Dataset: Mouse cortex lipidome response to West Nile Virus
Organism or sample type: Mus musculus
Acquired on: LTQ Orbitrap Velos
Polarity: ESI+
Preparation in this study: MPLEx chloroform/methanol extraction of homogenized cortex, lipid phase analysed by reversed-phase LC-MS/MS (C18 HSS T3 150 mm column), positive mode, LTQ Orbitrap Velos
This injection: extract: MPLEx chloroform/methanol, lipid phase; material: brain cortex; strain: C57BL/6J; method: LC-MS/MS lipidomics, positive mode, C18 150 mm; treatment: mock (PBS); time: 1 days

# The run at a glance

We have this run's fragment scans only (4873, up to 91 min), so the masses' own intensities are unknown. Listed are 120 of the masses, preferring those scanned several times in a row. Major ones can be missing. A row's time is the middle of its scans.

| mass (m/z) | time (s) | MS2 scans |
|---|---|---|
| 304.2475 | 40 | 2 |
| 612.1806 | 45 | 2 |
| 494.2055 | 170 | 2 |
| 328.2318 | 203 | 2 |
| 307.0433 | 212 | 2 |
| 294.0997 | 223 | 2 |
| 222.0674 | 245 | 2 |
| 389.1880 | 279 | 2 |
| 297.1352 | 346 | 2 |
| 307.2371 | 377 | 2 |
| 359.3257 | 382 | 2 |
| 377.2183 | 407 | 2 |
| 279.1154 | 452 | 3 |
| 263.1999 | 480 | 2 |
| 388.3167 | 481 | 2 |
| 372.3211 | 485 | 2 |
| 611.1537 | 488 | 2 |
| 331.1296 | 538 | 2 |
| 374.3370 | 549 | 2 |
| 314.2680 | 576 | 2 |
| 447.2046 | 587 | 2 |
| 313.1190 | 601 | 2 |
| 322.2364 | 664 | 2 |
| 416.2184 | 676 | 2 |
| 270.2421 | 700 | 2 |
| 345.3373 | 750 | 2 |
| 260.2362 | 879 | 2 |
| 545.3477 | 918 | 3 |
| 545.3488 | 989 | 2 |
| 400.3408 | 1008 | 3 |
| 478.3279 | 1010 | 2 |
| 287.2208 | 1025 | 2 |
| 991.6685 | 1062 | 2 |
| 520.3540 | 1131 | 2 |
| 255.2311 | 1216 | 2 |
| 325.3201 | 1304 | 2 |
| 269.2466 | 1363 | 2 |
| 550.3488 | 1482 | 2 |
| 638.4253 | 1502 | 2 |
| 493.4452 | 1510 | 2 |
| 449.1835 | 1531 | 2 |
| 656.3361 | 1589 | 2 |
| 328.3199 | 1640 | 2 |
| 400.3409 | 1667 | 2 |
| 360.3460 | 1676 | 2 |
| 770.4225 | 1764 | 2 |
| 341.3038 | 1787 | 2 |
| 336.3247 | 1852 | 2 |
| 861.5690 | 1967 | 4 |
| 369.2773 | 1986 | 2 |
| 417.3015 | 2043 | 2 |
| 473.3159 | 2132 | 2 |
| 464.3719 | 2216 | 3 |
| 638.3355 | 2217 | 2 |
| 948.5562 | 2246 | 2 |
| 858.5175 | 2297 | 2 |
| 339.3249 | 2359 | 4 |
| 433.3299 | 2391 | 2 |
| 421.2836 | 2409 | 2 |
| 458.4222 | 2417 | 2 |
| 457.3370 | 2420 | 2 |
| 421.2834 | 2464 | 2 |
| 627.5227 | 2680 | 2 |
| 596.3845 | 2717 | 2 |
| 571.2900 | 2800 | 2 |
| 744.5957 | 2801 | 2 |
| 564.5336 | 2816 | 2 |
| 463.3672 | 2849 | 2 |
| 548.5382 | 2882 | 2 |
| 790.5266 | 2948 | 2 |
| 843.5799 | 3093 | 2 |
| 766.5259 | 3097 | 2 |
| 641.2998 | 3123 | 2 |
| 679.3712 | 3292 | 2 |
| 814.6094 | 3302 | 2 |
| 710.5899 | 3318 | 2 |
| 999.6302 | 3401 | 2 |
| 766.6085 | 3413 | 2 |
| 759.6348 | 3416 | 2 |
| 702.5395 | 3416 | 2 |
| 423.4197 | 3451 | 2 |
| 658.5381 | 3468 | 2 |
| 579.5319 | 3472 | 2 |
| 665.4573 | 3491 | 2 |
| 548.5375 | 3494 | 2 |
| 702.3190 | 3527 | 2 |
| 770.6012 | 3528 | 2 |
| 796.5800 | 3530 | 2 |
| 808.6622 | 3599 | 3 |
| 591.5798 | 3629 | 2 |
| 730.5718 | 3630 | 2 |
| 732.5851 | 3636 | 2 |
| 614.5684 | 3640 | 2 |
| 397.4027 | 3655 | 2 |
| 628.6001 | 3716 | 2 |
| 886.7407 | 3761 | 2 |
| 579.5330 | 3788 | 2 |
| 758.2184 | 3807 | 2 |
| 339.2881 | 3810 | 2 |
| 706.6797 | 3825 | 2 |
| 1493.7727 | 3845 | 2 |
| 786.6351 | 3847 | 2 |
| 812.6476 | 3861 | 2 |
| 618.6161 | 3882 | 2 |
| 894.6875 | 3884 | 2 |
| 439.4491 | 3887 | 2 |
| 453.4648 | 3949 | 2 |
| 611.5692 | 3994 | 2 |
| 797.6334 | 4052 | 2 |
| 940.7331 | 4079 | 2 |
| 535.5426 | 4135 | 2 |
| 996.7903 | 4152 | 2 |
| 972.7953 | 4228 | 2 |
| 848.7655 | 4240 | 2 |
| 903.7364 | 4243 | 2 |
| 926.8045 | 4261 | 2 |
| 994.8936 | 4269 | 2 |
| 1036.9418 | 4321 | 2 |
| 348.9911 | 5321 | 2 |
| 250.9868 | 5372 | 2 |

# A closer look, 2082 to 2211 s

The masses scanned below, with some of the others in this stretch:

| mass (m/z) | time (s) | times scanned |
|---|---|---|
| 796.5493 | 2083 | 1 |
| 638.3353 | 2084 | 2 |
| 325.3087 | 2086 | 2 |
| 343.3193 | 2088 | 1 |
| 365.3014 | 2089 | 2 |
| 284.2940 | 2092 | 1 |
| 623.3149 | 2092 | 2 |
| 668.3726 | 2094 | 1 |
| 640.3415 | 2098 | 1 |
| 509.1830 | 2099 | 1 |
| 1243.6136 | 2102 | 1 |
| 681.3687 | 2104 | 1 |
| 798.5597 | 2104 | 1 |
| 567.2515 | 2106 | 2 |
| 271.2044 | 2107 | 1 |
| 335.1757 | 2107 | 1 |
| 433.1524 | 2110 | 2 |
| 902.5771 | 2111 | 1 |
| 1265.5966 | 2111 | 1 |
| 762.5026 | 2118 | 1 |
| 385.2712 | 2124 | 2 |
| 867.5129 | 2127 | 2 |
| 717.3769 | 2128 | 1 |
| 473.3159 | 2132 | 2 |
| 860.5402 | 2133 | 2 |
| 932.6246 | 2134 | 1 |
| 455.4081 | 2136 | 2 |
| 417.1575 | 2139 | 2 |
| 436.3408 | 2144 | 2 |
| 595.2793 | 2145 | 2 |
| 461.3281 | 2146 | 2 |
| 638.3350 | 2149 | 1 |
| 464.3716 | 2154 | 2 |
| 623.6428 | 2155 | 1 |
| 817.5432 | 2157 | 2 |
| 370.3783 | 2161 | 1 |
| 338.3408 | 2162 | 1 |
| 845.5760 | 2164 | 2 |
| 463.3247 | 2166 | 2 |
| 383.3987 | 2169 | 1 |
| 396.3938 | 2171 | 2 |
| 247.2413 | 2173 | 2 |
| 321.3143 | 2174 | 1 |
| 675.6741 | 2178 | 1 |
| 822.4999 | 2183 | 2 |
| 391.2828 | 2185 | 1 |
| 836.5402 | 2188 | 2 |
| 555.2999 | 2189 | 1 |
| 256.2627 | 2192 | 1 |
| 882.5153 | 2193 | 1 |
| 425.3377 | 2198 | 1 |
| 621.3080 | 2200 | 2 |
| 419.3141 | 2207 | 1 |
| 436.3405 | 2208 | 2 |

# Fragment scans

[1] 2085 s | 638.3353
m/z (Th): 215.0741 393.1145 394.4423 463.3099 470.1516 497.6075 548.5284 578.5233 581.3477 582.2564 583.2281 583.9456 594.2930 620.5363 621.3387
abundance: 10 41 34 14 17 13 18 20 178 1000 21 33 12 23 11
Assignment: Ion formula probably C33H54NO7P2+. This ion alone may not settle the call. Much of the strong signal is not assigned to this ion.

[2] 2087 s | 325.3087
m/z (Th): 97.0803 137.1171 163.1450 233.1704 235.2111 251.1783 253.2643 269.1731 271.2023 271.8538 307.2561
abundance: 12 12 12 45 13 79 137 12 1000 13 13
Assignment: Composition C21H41O2+; not identified further. This scan alone may not settle the call. Much of the strong signal is not assigned to this ion.

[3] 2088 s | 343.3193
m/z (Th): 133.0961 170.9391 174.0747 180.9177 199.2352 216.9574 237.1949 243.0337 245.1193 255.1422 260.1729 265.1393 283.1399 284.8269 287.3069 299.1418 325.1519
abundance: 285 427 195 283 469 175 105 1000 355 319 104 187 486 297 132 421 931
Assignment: Ion formula probably C21H43O3+. This ion alone may not settle the call. Much of the strong signal is not assigned to this ion.

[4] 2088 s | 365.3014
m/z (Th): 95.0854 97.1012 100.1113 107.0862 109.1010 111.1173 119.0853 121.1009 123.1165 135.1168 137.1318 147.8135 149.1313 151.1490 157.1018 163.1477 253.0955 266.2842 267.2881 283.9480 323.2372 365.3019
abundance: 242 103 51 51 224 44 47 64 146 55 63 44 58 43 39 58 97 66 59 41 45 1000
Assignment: By mass alone: 163.1477 C12H19+, 157.1018 C12H13+, 137.1318 C10H17+, 135.1168 C10H15+, 123.1165 C9H15+, 121.1009 C9H13+, 119.0853 C9H11+, 111.1173 C8H15+, 109.1010 C8H13+, 107.0862 C8H11+, 100.1113 C6H14N+, 97.1012 C7H13+, 95.0854 C7H11+.

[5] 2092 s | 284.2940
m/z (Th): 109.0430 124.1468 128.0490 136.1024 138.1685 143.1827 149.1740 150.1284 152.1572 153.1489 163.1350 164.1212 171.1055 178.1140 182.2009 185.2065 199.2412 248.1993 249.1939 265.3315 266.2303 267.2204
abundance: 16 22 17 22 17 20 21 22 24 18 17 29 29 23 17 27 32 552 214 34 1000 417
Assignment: Ion formula probably C18H38NO+. This scan alone may not settle the call. Much of the strong signal is not assigned to this ion.

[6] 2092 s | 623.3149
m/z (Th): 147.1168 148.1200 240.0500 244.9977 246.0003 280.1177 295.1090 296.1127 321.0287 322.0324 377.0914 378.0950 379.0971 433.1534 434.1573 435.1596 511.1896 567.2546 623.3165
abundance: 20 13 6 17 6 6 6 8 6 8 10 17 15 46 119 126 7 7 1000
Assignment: Ion formula probably C33H51O7P2+. What was isolated is the M+2 isotope of that ion.

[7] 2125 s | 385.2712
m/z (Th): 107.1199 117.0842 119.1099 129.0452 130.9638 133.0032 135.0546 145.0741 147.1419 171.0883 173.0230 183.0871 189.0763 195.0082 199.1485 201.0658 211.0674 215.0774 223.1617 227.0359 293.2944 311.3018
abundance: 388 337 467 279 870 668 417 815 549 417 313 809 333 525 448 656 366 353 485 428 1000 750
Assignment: Composition C25H37O3+; not identified further. This scan alone may not settle the call. Much of the strong signal is not assigned to this ion.

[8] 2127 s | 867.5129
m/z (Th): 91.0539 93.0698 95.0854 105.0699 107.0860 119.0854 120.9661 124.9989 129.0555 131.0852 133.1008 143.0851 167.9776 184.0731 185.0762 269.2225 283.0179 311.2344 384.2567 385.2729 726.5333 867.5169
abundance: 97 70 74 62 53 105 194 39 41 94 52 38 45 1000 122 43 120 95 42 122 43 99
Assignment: By mass alone: 133.1008 C10H13+, 131.0852 C10H11+, 119.0854 C9H11+, 107.0860 C8H11+, 105.0699 C8H9+, 95.0854 C7H11+, 93.0698 C7H9+, 91.0539 C7H7+.

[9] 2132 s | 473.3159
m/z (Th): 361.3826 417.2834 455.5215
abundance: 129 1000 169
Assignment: Ion formula probably C29H46O3P+. This scan alone may not settle the call. Much of the strong signal is not assigned to this ion.

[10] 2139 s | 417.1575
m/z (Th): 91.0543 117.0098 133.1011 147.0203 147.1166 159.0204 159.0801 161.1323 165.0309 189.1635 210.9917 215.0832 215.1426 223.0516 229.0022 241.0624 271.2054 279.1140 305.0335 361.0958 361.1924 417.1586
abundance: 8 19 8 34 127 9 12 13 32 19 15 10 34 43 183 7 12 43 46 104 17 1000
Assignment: Likely formula C19H30O6P2 ([M+H]+, ion C19H31O6P2+).
Peak formulas, by exact mass: 417.1586: C19H31O6P2+ precursor | 361.0958: C15H23O6P2+ (loss of C4H8) | 305.0335: C11H15O6P2+ (loss of C8H16) | 279.1140: C15H20O3P+ (loss of C4H11O3P) | 229.0022: C5H11O6P2+ (loss of C14H20) | 223.0516: C11H12O3P+ (loss of C8H19O3P) | 215.1426: C15H19O+ | 215.0832: C10H16O3P+ | 210.9917: C5H9O5P2+ | 189.1635: C14H21+ | 161.1323: C12H17+ | 159.0801: C11H11O+ | 159.0204: C6H8O3P+ | 147.1166: C11H15+ | 147.0203: C5H8O3P+ | 133.1011: C10H13+ | 91.0543: C7H7+
Candidates for C19H30O6P2 [M+H]+, with the chance of each: CC(C)(C)c1ccc(OP2OCC3(COP(O)OC3)CO2)c(C(C)(C)C)c1: 0.50 | other: 0.50

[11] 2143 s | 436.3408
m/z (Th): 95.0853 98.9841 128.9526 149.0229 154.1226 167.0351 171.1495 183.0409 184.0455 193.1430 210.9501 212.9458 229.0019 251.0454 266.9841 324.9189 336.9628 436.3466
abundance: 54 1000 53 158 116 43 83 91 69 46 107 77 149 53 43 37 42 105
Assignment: Ion formula probably C26H46NO4+. This scan alone may not settle the call. Much of the strong signal is not assigned to this ion.

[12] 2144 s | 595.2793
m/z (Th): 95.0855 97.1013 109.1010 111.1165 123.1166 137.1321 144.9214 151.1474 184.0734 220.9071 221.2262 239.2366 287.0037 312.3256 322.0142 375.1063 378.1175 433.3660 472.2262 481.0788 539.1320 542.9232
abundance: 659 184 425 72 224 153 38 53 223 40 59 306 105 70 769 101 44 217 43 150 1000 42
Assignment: By mass alone: 151.1474 C11H19+, 137.1321 C10H17+, 123.1166 C9H15+, 111.1165 C8H15+, 109.1010 C8H13+, 97.1013 C7H13+, 95.0855 C7H11+.

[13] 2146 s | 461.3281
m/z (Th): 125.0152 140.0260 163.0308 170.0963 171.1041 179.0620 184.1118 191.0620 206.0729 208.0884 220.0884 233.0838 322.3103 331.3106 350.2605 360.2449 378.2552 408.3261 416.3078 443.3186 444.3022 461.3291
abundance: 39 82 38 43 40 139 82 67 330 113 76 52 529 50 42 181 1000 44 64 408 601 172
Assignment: Losses from the precursor: NH3 to 444.3022, H2O to 443.3186. Candidate ion formulas, none certain: C28H46ClN2O+, score 0.37.

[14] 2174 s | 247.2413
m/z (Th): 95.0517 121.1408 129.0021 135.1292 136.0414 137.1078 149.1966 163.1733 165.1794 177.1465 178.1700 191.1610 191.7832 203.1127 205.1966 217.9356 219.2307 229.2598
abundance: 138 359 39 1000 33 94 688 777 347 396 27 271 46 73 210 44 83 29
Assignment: Composition C18H31+; not identified further. This scan alone may not settle the call. Much of the strong signal is not assigned to this ion.

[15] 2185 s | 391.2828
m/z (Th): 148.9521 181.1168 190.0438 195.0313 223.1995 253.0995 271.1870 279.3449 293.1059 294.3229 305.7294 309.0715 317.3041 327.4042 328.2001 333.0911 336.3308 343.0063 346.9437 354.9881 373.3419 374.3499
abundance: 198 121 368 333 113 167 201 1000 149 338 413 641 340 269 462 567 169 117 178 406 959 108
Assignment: Ion formula probably C24H39O4+. This scan alone may not settle the call. Much of the strong signal is not assigned to this ion.

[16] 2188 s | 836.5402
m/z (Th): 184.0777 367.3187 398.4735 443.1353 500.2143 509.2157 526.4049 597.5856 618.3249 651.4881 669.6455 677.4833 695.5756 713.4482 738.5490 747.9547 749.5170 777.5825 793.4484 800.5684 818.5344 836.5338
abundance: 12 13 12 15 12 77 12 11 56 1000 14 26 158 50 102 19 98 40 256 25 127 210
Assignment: Likely the lipid PS 40:6 (C46H78NO10P, [M+H]+). This scan alone may not settle the call.
Peak formulas, by exact mass: 836.5338: C46H79NO10P+ precursor | 818.5344: C46H77NO9P+ (loss of H2O) | 651.4881: C42H68O3P+ (loss of C4H11NO7)

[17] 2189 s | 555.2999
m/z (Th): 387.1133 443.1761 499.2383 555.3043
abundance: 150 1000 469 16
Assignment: Likely formula C36H43O3P ([M+H]+, ion C36H44O3P+). Class: Benzene and substituted derivatives.
Peak formulas, by exact mass: 555.3043: C36H44O3P+ precursor | 499.2383: C32H36O3P+ (loss of C4H8) | 443.1761: C28H28O3P+ (loss of C8H16) | 387.1133: C24H20O3P+ (loss of C12H24)

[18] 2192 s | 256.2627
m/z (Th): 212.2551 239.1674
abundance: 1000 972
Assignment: Ion formula probably C16H34NO+. This scan alone may not settle the call.

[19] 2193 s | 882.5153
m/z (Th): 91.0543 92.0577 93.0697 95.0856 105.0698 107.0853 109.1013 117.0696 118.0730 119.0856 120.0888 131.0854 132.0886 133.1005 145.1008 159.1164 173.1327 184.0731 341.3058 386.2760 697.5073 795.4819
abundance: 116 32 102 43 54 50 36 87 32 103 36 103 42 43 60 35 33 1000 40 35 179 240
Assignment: By mass alone: 145.1008 C11H13+, 131.0854 C10H11+, 119.0856 C9H11+, 117.0696 C9H9+, 105.0698 C8H9+, 93.0697 C7H9+, 91.0543 C7H7+.

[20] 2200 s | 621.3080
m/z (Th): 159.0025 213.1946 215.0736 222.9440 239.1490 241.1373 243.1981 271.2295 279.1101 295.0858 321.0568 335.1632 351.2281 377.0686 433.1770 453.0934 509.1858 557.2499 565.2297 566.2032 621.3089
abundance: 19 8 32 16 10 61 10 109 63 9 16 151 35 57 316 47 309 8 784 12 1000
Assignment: Composition C33H51O7P2+; not identified further. This scan alone may not settle the call.

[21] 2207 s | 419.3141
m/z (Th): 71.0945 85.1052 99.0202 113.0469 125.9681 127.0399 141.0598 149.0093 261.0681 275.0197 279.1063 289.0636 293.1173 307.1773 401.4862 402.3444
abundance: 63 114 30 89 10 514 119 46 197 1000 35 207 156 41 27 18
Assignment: Ion formula probably C26H43O4+. This ion alone may not settle the call. Much of the strong signal is not assigned to this ion.

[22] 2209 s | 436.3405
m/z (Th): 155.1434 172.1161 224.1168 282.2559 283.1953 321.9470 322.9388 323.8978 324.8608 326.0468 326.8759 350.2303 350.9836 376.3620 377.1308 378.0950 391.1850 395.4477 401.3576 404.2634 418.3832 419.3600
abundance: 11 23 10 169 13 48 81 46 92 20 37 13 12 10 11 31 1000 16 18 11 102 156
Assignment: Ion formula probably C26H46NO4+. This scan alone may not settle the call. Much of the strong signal is not assigned to this ion.

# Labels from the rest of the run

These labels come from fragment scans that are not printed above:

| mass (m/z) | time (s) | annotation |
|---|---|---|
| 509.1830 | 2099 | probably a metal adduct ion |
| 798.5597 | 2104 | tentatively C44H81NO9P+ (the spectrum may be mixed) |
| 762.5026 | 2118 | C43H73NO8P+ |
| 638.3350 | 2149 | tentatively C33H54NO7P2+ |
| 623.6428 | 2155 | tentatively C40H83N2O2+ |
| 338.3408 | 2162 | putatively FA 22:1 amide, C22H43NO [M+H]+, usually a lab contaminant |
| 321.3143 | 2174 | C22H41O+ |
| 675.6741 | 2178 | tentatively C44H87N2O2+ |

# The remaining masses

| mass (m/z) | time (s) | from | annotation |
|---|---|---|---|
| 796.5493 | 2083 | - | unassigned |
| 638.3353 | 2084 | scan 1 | tentatively C33H54NO7P2+ (the spectrum may be mixed) |
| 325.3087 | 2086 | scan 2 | probably C21H41O2+ (the spectrum may be mixed) |
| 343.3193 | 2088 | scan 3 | tentatively C21H43O3+ (the spectrum may be mixed) |
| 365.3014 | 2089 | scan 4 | unassigned |
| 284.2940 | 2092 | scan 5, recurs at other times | tentatively C18H38NO+ (the spectrum may be mixed) (perhaps background, or a peak's tail) |
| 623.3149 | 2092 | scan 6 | perhaps an isotope peak of C33H51O7P2+ |
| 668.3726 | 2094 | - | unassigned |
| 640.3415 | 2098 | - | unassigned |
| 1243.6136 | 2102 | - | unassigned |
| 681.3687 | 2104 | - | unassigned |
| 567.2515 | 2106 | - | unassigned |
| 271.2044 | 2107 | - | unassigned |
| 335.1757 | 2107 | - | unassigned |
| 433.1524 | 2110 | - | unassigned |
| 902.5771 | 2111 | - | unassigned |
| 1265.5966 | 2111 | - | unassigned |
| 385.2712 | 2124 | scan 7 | probably C25H37O3+ (the spectrum may be mixed) |
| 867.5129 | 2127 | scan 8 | unassigned |
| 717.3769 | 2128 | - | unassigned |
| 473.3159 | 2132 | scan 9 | tentatively C29H46O3P+ (the spectrum may be mixed) |
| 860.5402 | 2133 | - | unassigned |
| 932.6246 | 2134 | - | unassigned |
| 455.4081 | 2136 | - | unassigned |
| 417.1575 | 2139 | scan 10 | probably C19H30O6P2 [M+H]+ |
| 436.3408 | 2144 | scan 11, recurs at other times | tentatively C26H46NO4+ (the spectrum may be mixed) (perhaps background, or a peak's tail) |
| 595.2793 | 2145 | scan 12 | unassigned |
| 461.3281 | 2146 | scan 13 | unassigned |
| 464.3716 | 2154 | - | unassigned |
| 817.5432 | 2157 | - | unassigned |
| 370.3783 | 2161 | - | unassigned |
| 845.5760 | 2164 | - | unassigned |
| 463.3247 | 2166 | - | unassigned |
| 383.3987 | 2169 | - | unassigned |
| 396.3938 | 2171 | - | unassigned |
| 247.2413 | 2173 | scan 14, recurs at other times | probably C18H31+ (the spectrum may be mixed) (perhaps background, or a peak's tail) |
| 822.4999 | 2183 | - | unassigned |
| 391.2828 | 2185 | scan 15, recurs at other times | tentatively C24H39O4+ (the spectrum may be mixed) (perhaps background, or a peak's tail) |
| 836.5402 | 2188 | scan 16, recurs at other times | likely PS 40:6, C46H78NO10P [M+H]+ (perhaps background, or a peak's tail) |
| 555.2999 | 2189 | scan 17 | probably C36H43O3P [M+H]+ |
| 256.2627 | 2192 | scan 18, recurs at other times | tentatively C16H34NO+ (perhaps background, or a peak's tail) |
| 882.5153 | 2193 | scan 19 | unassigned |
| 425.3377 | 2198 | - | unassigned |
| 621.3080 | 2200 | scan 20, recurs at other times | probably C33H51O7P2+ (perhaps background, or a peak's tail) |
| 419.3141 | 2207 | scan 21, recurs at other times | tentatively C26H43O4+ (the spectrum may be mixed) (perhaps background, or a peak's tail) |
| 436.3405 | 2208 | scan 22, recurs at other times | tentatively C26H46NO4+ (the spectrum may be mixed) (perhaps background, or a peak's tail) |